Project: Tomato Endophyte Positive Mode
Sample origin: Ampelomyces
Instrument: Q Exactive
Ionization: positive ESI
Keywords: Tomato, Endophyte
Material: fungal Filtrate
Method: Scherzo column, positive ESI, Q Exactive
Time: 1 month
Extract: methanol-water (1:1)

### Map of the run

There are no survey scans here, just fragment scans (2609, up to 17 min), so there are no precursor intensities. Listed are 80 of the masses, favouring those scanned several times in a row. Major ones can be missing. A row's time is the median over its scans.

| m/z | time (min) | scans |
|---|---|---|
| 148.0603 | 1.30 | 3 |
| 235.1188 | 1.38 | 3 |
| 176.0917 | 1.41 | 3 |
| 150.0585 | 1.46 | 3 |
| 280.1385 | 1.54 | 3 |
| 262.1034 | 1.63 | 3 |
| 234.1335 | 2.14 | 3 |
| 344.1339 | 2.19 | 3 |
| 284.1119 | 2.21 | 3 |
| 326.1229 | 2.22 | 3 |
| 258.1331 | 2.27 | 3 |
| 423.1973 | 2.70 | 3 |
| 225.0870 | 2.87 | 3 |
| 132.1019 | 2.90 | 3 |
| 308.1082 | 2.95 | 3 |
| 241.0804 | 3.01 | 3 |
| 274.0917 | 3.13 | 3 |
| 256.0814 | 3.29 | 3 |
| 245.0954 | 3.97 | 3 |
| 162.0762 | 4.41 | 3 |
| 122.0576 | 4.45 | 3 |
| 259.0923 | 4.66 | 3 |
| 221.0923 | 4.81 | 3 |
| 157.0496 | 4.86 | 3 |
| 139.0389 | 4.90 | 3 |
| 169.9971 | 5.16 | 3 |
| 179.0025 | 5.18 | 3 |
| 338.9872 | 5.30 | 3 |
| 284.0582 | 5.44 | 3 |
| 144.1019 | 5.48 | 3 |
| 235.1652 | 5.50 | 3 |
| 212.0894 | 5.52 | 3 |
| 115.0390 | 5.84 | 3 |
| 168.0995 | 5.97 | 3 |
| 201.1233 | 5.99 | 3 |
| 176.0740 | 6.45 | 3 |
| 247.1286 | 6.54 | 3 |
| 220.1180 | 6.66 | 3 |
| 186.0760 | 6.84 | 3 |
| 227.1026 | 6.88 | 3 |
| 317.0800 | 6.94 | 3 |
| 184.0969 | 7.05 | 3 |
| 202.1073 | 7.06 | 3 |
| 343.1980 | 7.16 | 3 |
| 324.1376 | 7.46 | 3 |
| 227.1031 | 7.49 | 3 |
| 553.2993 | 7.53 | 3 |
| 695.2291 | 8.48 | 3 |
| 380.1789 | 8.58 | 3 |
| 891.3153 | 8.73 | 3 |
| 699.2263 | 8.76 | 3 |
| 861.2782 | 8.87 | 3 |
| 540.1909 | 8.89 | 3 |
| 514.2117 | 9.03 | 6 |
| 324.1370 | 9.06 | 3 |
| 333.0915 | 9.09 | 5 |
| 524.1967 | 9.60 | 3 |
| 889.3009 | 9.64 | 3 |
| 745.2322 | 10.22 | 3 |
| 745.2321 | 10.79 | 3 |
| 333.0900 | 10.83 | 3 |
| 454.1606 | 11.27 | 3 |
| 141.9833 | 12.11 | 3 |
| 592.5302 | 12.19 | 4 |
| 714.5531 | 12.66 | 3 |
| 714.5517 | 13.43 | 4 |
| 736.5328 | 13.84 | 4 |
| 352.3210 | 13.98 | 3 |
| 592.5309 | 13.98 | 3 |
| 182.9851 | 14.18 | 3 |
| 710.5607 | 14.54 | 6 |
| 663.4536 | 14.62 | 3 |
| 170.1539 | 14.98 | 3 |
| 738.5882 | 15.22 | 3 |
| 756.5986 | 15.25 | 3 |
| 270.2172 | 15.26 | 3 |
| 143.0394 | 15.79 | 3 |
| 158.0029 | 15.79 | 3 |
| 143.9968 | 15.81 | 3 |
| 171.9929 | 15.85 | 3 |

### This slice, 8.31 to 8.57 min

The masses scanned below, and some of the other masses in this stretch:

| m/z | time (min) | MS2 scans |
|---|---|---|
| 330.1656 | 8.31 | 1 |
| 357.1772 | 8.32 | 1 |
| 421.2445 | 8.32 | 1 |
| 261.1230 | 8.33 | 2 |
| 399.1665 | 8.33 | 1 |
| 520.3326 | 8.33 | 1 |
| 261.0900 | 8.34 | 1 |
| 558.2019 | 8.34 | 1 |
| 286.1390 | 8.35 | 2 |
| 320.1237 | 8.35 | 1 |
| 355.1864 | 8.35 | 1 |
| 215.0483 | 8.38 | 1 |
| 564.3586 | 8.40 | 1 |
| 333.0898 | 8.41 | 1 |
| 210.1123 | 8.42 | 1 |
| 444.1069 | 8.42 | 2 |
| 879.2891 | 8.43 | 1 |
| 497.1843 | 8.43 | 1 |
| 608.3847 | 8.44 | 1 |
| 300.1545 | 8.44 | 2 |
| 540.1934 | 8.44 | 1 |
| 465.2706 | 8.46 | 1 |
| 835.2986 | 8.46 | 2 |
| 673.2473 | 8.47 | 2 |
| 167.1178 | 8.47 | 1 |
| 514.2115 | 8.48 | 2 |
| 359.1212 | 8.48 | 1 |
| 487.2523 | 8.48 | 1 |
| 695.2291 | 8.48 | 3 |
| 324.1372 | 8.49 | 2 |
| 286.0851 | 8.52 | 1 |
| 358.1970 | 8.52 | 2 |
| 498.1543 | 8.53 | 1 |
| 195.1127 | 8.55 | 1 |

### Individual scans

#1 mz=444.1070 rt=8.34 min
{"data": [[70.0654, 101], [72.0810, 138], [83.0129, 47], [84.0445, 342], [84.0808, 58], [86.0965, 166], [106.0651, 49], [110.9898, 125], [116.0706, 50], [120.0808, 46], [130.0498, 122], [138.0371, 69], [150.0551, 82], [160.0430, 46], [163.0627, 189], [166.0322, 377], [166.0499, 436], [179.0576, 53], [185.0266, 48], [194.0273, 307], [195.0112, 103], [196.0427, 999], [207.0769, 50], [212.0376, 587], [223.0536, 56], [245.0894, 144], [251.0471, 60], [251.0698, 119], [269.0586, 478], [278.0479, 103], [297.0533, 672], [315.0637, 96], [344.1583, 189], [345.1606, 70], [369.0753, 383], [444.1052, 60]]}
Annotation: Likely formula C17H21N3O9S ([M+H]+, ion C17H22N3O9S+). Estimated probability 0.92. Class: Carboxylic acids and derivatives.
Fragment ions: m/z 70.0654 C4H8N+ | m/z 72.0810 C4H10N+ | m/z 83.0129 C4H3O2+ | m/z 84.0445 C4H6NO+ | m/z 84.0808 C5H10N+ | m/z 86.0965 C5H12N+ | m/z 106.0651 C7H8N+ | m/z 110.9898 C5H3OS+ | m/z 116.0706 C5H10NO2+ | m/z 120.0808 C8H10N+ | m/z 130.0498 C5H8NO3+ | m/z 138.0371 C7H8NS+ | m/z 150.0551 C8H8NO2+ | m/z 160.0430 C6H10NO2S+ | m/z 163.0627 C9H9NO2+• | m/z 166.0322 C8H8NOS+ | m/z 166.0499 C8H8NO3+ | m/z 185.0266 C8H9O3S+ | m/z 194.0273 C9H8NO2S+ | m/z 195.0112 C9H7O3S+ | m/z 196.0427 C9H10NO2S+ | m/z 207.0769 C10H11N2O3+ | m/z 212.0376 C9H10NO3S+ | m/z 223.0536 C10H11N2O2S+ | m/z 245.0894 C10H15NO6+• | m/z 269.0586 C11H13N2O4S+ | m/z 278.0479 C13H12NO4S+ | m/z 297.0533 C12H13N2O5S+ | m/z 315.0637 C12H15N2O6S+ | m/z 369.0753 C15H17N2O7S+ (loss of C2H5NO2) | m/z 444.1052 C17H22N3O9S+ precursor

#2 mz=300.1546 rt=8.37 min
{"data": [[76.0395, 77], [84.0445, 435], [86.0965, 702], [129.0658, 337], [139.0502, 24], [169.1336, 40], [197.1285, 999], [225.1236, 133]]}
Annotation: Likely formula C13H21N3O5 ([M+H]+, ion C13H22N3O5+). Estimated probability 0.80.
Fragment ions: m/z 76.0395 C2H6NO2+ | m/z 84.0445 C4H6NO+ | m/z 86.0965 C5H12N+ | m/z 129.0658 C5H9N2O2+ | m/z 169.1336 C9H17N2O+ | m/z 197.1285 C10H17N2O2+ | m/z 225.1236 C11H17N2O3+ (loss of C2H5NO2)

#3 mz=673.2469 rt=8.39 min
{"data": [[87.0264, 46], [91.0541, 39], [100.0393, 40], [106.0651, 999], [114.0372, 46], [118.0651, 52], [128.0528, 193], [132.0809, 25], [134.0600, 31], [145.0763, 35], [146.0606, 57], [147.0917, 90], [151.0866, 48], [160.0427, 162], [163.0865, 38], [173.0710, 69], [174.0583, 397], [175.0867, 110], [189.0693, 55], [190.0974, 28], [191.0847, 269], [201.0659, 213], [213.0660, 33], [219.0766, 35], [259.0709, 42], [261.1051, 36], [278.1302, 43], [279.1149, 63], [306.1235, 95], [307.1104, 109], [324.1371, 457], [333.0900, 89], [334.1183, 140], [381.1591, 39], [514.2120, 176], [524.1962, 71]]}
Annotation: Tentatively CC1(C)SC(CNC(=O)C(NC(=O)C(NC(=O)C(N)c2ccccc2)C2NC(C(=O)O)C(C)(C)S2)c2ccccc2)NC1C(=O)O or a related isomer (C31H40N6O7S2, [M+H]+). Estimated probability 0.52. Class: Carboxylic acids and derivatives.
Chance of each structure for C31H40N6O7S2 [M+H]+: 41% CC1(C)SC(CNC(=O)C(NC(=O)C(NC(=O)C(N)c2ccccc2)C2NC(C(=O)O)C(C)(C)S2)c2ccccc2)NC1C(=O)O | 59% none of these
Fragment ions: m/z 87.0264 C4H7S+ | m/z 106.0651 C7H8N+ | m/z 114.0372 C5H8NS+ | m/z 118.0651 C8H8N+ | m/z 128.0528 C6H10NS+ | m/z 146.0606 C9H8NO+ | m/z 147.0917 C9H11N2+ | m/z 151.0866 C8H11N2O+ | m/z 160.0427 C6H10NO2S+ | m/z 173.0710 C10H9N2O+ | m/z 174.0583 C7H12NO2S+ | m/z 175.0867 C10H11N2O+ | m/z 514.2120 C25H32N5O5S+ | m/z 524.1962 C26H30N5O5S+

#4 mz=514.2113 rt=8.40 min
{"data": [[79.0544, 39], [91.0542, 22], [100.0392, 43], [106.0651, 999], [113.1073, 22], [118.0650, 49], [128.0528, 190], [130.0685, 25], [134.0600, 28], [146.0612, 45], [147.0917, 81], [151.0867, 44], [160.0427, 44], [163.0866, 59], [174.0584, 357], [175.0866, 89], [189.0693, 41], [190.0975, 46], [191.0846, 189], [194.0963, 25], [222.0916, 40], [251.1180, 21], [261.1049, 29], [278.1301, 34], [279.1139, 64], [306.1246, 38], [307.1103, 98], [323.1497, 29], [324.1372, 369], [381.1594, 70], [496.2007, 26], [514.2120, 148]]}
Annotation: Likely formula C25H31N5O5S ([M+H]+, ion C25H32N5O5S+). Estimated probability 0.91.
Chance of each structure for C25H31N5O5S [M+H]+: 11% CC1(C)SC(CNC(=O)C(NC(=O)CNC(=O)C(N)c2ccccc2)c2ccccc2)NC1C(=O)O (in silico) | 89% none of these
Fragment ions: m/z 100.0392 C4H6NO2+ | m/z 106.0651 C7H8N+ | m/z 118.0650 C8H8N+ | m/z 128.0528 C6H10NS+ | m/z 147.0917 C9H11N2+ | m/z 151.0867 C8H11N2O+ | m/z 160.0427 C6H10NO2S+ | m/z 163.0866 C9H11N2O+ | m/z 174.0584 C7H12NO2S+ | m/z 175.0866 C10H11N2O+ | m/z 190.0975 C10H12N3O+ | m/z 191.0846 C7H15N2O2S+ | m/z 307.1103 C15H19N2O3S+ | m/z 381.1594 C17H25N4O4S+ | m/z 514.2120 C25H32N5O5S+ precursor

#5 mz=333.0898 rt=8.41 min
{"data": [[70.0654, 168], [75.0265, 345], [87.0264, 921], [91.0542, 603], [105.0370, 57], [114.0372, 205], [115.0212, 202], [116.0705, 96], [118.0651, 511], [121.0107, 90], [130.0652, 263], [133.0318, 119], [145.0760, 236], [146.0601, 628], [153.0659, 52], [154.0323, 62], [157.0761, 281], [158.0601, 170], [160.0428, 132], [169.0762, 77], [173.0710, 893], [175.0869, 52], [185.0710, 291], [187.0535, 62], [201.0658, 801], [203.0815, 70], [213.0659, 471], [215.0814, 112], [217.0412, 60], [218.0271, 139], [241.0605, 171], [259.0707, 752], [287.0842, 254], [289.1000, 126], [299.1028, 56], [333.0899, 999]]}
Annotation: Best ion formula, uncertain: C16H17N2O4S+. Estimated probability 0.69.
Fragment ions: m/z 70.0654 C4H8N+ | m/z 75.0265 C3H7S+ | m/z 87.0264 C4H7S+ | m/z 91.0542 C7H7+ | m/z 105.0370 C4H9OS+ | m/z 114.0372 C5H8NS+ | m/z 115.0212 C5H7OS+ | m/z 116.0705 C5H10NO2+ | m/z 118.0651 C8H8N+ | m/z 121.0107 C7H5S+ | m/z 130.0652 C9H8N+ | m/z 133.0318 C5H9O2S+ | m/z 145.0760 C9H9N2+ | m/z 146.0601 C9H8NO+ | m/z 153.0659 C7H9N2O2+ | m/z 154.0323 C7H8NOS+ | m/z 157.0761 C10H9N2+ | m/z 158.0601 C10H8NO+ | m/z 160.0428 C6H10NO2S+ | m/z 169.0762 C11H9N2+ | m/z 173.0710 C10H9N2O+ | m/z 175.0869 C10H11N2O+ | m/z 185.0710 C11H9N2O+ | m/z 201.0658 C11H9N2O2+ | m/z 203.0815 C11H11N2O2+ | m/z 213.0659 C12H9N2O2+ | m/z 215.0814 C12H11N2O2+ | m/z 218.0271 C11H8NO2S+ | m/z 241.0605 C13H9N2O3+ (loss of C3H8OS) | m/z 259.0707 C13H11N2O4+ (loss of C3H6S) | m/z 287.0842 C15H15N2O2S+ (loss of CH2O2) | m/z 289.1000 C15H17N2O2S+ (loss of CO2) | m/z 299.1028 C16H15N2O4+ (loss of H2S) | m/z 333.0899 C16H17N2O4S+ precursor

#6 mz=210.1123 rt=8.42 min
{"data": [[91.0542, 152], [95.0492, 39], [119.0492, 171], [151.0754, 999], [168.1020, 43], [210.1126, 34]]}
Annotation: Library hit: COc1cc(CCNC(C)=O)ccc1O; C11H15NO3; [M+H]+.
Fragment ions: m/z 91.0542 C7H7+ benzyl/tropylium | m/z 95.0492 C6H7O+ | m/z 119.0492 C8H7O+ (loss of C3H9NO2) | m/z 151.0754 C9H11O2+ (loss of C2H5NO) | m/z 168.1020 C9H14NO2+ (loss of C2H2O) | m/z 210.1126 C11H16NO3+ precursor

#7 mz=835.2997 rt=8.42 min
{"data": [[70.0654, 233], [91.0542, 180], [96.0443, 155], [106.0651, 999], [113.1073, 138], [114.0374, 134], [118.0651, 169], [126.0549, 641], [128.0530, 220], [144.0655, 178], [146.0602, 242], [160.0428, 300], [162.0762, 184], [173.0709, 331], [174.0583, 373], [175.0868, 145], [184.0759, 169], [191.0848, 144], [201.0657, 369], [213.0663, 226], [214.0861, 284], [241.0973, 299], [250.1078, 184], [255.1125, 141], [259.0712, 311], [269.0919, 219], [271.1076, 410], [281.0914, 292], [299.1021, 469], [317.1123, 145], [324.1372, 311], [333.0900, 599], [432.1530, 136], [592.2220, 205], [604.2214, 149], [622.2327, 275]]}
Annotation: Small ions: 162.0762 C6H12NO4+, 144.0655 C6H10NO3+, 126.0549 C6H8NO2+, 118.0651 C8H8N+, 113.1073 C6H13N2+, 106.0651 C7H8N+, 96.0443 C5H6NO+, 91.0542 C7H7+, 70.0654 C4H8N+. Commonly read as 91.0542 (benzyl or tropylium), 70.0654 (proline immonium), though other structures fit.

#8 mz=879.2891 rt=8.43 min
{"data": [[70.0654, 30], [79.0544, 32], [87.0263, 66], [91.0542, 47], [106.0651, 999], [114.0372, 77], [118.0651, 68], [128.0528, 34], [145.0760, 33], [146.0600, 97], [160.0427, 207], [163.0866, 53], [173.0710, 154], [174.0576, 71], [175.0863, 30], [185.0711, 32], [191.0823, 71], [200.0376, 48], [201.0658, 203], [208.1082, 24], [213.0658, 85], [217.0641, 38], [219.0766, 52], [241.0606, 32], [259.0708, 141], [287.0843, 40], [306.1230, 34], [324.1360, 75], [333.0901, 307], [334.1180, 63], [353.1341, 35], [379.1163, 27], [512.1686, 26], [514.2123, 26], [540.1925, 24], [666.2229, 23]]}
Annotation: Small ions: 118.0651 C8H8N+, 106.0651 C7H8N+.

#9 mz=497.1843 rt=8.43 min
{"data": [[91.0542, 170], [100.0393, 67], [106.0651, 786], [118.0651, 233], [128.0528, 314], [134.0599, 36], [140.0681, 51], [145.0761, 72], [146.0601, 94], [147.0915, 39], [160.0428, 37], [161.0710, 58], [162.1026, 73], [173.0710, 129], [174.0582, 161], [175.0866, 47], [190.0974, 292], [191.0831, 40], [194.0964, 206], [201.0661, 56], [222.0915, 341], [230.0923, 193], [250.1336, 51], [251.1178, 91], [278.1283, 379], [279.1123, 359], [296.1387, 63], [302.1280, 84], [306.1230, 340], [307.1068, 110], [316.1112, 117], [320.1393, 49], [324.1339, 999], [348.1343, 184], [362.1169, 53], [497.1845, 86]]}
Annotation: Best ion formula, uncertain: C25H29N4O5S+. Estimated probability 0.63.
Fragment ions: m/z 91.0542 C7H7+ | m/z 100.0393 C4H6NO2+ | m/z 106.0651 C7H8N+ | m/z 118.0651 C8H8N+ | m/z 128.0528 C6H10NS+ | m/z 145.0761 C9H9N2+ | m/z 146.0601 C9H8NO+ | m/z 161.0710 C9H9N2O+ | m/z 162.1026 C9H12N3+ | m/z 173.0710 C10H9N2O+ | m/z 174.0582 C7H12NO2S+ | m/z 175.0866 C10H11N2O+ | m/z 190.0974 C10H12N3O+ | m/z 230.0923 C12H12N3O2+ | m/z 250.1336 C16H16N3+ | m/z 278.1283 C17H16N3O+ | m/z 296.1387 C17H18N3O2+ | m/z 302.1280 C19H16N3O+ | m/z 306.1230 C18H16N3O2+ | m/z 320.1393 C19H18N3O2+ | m/z 324.1339 C18H18N3O3+ | m/z 348.1343 C20H18N3O3+ | m/z 362.1169 C17H20N3O4S+ | m/z 497.1845 C25H29N4O5S+ precursor

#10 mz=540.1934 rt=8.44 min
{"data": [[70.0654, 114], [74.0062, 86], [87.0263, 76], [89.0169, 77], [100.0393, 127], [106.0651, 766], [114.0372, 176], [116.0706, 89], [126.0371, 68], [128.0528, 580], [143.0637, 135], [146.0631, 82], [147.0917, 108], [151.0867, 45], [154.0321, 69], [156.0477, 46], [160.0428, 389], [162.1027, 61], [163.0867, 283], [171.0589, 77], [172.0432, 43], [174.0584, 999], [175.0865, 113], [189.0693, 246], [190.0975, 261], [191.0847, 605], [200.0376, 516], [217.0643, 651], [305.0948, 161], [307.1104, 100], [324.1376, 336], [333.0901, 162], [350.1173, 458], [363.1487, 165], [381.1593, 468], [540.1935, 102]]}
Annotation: Small ions: 162.1027 C9H12N3+, 147.0917 C9H11N2+, 116.0706 C5H10NO2+, 106.0651 C7H8N+, 100.0393 C4H6NO2+, 70.0654 C4H8N+.

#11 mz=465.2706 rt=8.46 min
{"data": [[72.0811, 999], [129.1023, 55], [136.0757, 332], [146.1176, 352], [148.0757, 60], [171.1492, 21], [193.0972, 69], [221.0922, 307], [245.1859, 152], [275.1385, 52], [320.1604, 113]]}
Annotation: Likely formula C23H36N4O6 ([M+H]+, ion C23H37N4O6+). Estimated probability 0.99.
Chance of each structure for C23H36N4O6 [M+H]+: 12% COC(=O)C(CC(C)C)NC(=O)C(NC(=O)CNC(=O)C(N)Cc1ccc(O)cc1)C(C)C (in silico) | 88% none of these
Fragment ions: m/z 72.0811 C4H10N+ | m/z 129.1023 C6H13N2O+ | m/z 136.0757 C8H10NO+ | m/z 146.1176 C7H16NO2+ | m/z 148.0757 C9H10NO+ | m/z 193.0972 C10H13N2O2+ | m/z 221.0922 C11H13N2O3+ | m/z 245.1859 C12H25N2O3+ | m/z 275.1385 C15H19N2O3+ | m/z 320.1604 C16H22N3O4+

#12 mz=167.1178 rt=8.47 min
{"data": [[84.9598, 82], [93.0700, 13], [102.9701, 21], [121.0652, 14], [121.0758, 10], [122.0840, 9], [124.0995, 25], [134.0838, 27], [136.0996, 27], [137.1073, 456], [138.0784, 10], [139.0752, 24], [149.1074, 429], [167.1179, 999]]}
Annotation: The ion is C9H15N2O+. Estimated probability 0.99.
Fragment ions: m/z 137.1073 C8H13N2+ (loss of CH2O) | m/z 149.1074 C9H13N2+ (loss of H2O) | m/z 167.1179 C9H15N2O+ precursor

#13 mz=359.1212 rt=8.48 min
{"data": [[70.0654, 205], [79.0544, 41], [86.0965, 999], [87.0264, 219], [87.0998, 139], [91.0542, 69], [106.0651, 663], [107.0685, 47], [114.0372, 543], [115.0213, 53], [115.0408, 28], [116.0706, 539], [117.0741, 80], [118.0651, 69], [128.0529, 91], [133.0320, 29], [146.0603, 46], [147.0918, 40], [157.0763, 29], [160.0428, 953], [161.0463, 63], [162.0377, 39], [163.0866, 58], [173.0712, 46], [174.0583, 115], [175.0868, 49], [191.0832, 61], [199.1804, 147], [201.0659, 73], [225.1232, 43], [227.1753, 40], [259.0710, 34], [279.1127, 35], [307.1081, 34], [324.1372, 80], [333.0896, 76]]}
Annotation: Small ions: 118.0651 C8H8N+, 116.0706 C5H10NO2+, 106.0651 C7H8N+, 91.0542 C7H7+, 86.0965 C5H12N+, 70.0654 C4H8N+. Commonly read as 86.0965 (leucine or isoleucine immonium), 70.0654 (proline immonium), though other structures fit.

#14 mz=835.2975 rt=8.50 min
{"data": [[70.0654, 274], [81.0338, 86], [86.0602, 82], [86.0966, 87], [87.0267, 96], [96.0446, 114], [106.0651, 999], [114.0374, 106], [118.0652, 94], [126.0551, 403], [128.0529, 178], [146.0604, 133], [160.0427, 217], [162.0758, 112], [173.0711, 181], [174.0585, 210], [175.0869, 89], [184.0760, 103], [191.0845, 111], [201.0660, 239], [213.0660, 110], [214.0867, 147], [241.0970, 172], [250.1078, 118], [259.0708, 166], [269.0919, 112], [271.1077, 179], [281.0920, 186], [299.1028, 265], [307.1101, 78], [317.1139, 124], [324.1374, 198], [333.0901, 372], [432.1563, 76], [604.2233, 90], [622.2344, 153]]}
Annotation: Small ions: 126.0551 C6H8NO2+, 118.0652 C8H8N+, 106.0651 C7H8N+, 96.0446 C5H6NO+, 86.0966 C5H12N+, 86.0602 C4H8NO+, 81.0338 C5H5O+, 70.0654 C4H8N+. Commonly read as 70.0654 (proline immonium), though other structures fit.

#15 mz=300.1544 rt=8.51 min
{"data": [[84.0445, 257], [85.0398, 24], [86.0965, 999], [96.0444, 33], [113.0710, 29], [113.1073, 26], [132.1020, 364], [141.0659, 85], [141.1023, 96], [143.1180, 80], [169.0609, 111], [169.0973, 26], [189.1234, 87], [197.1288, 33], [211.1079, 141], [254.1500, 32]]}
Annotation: Likely formula C13H21N3O5 ([M+H]+, ion C13H22N3O5+). Estimated probability 0.87. Class: Carboxylic acids and derivatives.
Chance of each structure for C13H21N3O5 [M+H]+: 15% CC(C)CC(NC(=O)CNC(=O)C1CCC(=O)N1)C(=O)O (in silico) | 85% none of these
Fragment ions: m/z 84.0445 C4H6NO+ | m/z 86.0965 C5H12N+ | m/z 132.1020 C6H14NO2+ | m/z 141.0659 C6H9N2O2+ | m/z 141.1023 C7H13N2O+ | m/z 143.1180 C7H15N2O+ | m/z 169.0609 C7H9N2O3+ | m/z 189.1234 C8H17N2O3+ | m/z 211.1079 C10H15N2O3+ (loss of C3H7NO2)

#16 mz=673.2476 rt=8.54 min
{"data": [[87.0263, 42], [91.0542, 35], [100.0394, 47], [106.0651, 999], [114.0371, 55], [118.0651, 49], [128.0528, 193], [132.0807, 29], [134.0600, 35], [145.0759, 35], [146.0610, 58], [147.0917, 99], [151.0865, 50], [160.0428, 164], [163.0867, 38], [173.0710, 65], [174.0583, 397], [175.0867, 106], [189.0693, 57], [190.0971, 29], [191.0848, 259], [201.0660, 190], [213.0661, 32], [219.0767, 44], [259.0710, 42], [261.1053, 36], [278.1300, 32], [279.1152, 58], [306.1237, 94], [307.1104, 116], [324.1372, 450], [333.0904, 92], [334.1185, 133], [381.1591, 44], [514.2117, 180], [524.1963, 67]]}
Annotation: Tentatively CC1(C)SC(CNC(=O)C(NC(=O)C(NC(=O)C(N)c2ccccc2)C2NC(C(=O)O)C(C)(C)S2)c2ccccc2)NC1C(=O)O or a related isomer (C31H40N6O7S2, [M+H]+). Estimated probability 0.52. Class: Carboxylic acids and derivatives.
Chance of each structure for C31H40N6O7S2 [M+H]+: 41% CC1(C)SC(CNC(=O)C(NC(=O)C(NC(=O)C(N)c2ccccc2)C2NC(C(=O)O)C(C)(C)S2)c2ccccc2)NC1C(=O)O | 59% none of these
Fragment ions: m/z 87.0263 C4H7S+ | m/z 100.0394 C4H6NO2+ | m/z 106.0651 C7H8N+ | m/z 114.0371 C5H8NS+ | m/z 118.0651 C8H8N+ | m/z 128.0528 C6H10NS+ | m/z 146.0610 C9H8NO+ | m/z 147.0917 C9H11N2+ | m/z 151.0865 C8H11N2O+ | m/z 160.0428 C6H10NO2S+ | m/z 173.0710 C10H9N2O+ | m/z 174.0583 C7H12NO2S+ | m/z 175.0867 C10H11N2O+ | m/z 219.0767 C11H11N2O3+ | m/z 514.2117 C25H32N5O5S+ | m/z 524.1963 C26H30N5O5S+

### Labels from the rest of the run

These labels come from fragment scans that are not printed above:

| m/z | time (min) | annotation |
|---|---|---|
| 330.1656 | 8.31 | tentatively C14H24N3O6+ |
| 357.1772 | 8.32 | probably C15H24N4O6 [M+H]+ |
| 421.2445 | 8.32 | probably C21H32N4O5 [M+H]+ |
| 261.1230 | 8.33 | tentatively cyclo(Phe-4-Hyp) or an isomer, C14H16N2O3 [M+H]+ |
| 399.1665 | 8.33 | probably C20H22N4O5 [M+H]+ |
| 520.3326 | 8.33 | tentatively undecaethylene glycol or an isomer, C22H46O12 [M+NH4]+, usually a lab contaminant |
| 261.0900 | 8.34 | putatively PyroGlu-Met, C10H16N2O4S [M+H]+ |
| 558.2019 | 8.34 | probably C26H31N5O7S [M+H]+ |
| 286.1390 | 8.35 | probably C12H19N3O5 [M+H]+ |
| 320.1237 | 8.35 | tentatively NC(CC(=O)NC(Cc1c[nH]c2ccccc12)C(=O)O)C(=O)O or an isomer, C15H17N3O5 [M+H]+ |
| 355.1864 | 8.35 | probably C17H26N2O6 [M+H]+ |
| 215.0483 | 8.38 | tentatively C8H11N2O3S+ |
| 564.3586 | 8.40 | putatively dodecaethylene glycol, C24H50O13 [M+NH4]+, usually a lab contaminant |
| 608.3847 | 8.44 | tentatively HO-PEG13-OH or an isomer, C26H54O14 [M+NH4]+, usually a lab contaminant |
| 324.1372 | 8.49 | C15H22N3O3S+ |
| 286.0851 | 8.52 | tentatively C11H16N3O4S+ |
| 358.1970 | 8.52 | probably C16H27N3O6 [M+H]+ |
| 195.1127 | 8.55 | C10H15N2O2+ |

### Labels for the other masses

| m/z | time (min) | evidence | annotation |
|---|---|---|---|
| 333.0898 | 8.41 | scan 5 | tentatively C16H17N2O4S+ |
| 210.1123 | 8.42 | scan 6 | putatively COc1cc(CCNC(C)=O)ccc1O, C11H15NO3 [M+H]+ |
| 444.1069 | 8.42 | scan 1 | probably C17H21N3O9S [M+H]+ |
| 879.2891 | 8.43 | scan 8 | unassigned |
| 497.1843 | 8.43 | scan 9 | tentatively C25H29N4O5S+ |
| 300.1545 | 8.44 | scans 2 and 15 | probably C13H21N3O5 [M+H]+ |
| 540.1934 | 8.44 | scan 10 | unassigned |
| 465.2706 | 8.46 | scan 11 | probably C23H36N4O6 [M+H]+ |
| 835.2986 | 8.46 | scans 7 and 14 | unassigned |
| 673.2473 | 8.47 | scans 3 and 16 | tentatively CC1(C)SC(CNC(=O)C(NC(=O)C(NC(=O)C(N)c2ccccc2)C2NC(C(=O)O)C(C)(C)S2)c2ccccc2)NC1C(=O)O or an isomer, C31H40N6O7S2 [M+H]+ |
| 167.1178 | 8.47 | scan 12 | C9H15N2O+ |
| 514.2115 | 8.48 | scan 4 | probably C25H31N5O5S [M+H]+ |
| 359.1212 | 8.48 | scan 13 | unassigned |
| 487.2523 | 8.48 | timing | probably [M+Na]+ of the molecule that gives 465.2706 (C23H36N4O6) |
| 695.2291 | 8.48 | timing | probably [M+Na]+ of the molecule that gives 673.2473 (C31H40N6O7S2) |
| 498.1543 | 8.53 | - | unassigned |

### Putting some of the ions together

- At 8.46 min, 2 masses probably come from one molecule, C23H36N4O6: 465.2706 [M+H]+ and 487.2523 [M+Na]+.
- At 8.47 min, 2 masses probably come from one molecule, tentatively CC1(C)SC(CNC(=O)C(NC(=O)C(NC(=O)C(N)c2ccccc2)C2NC(C(=O)O)C(C)(C)S2)c2ccccc2)NC1C(=O)O or an isomer (C31H40N6O7S2): 673.2473 [M+H]+ and 695.2291 [M+Na]+.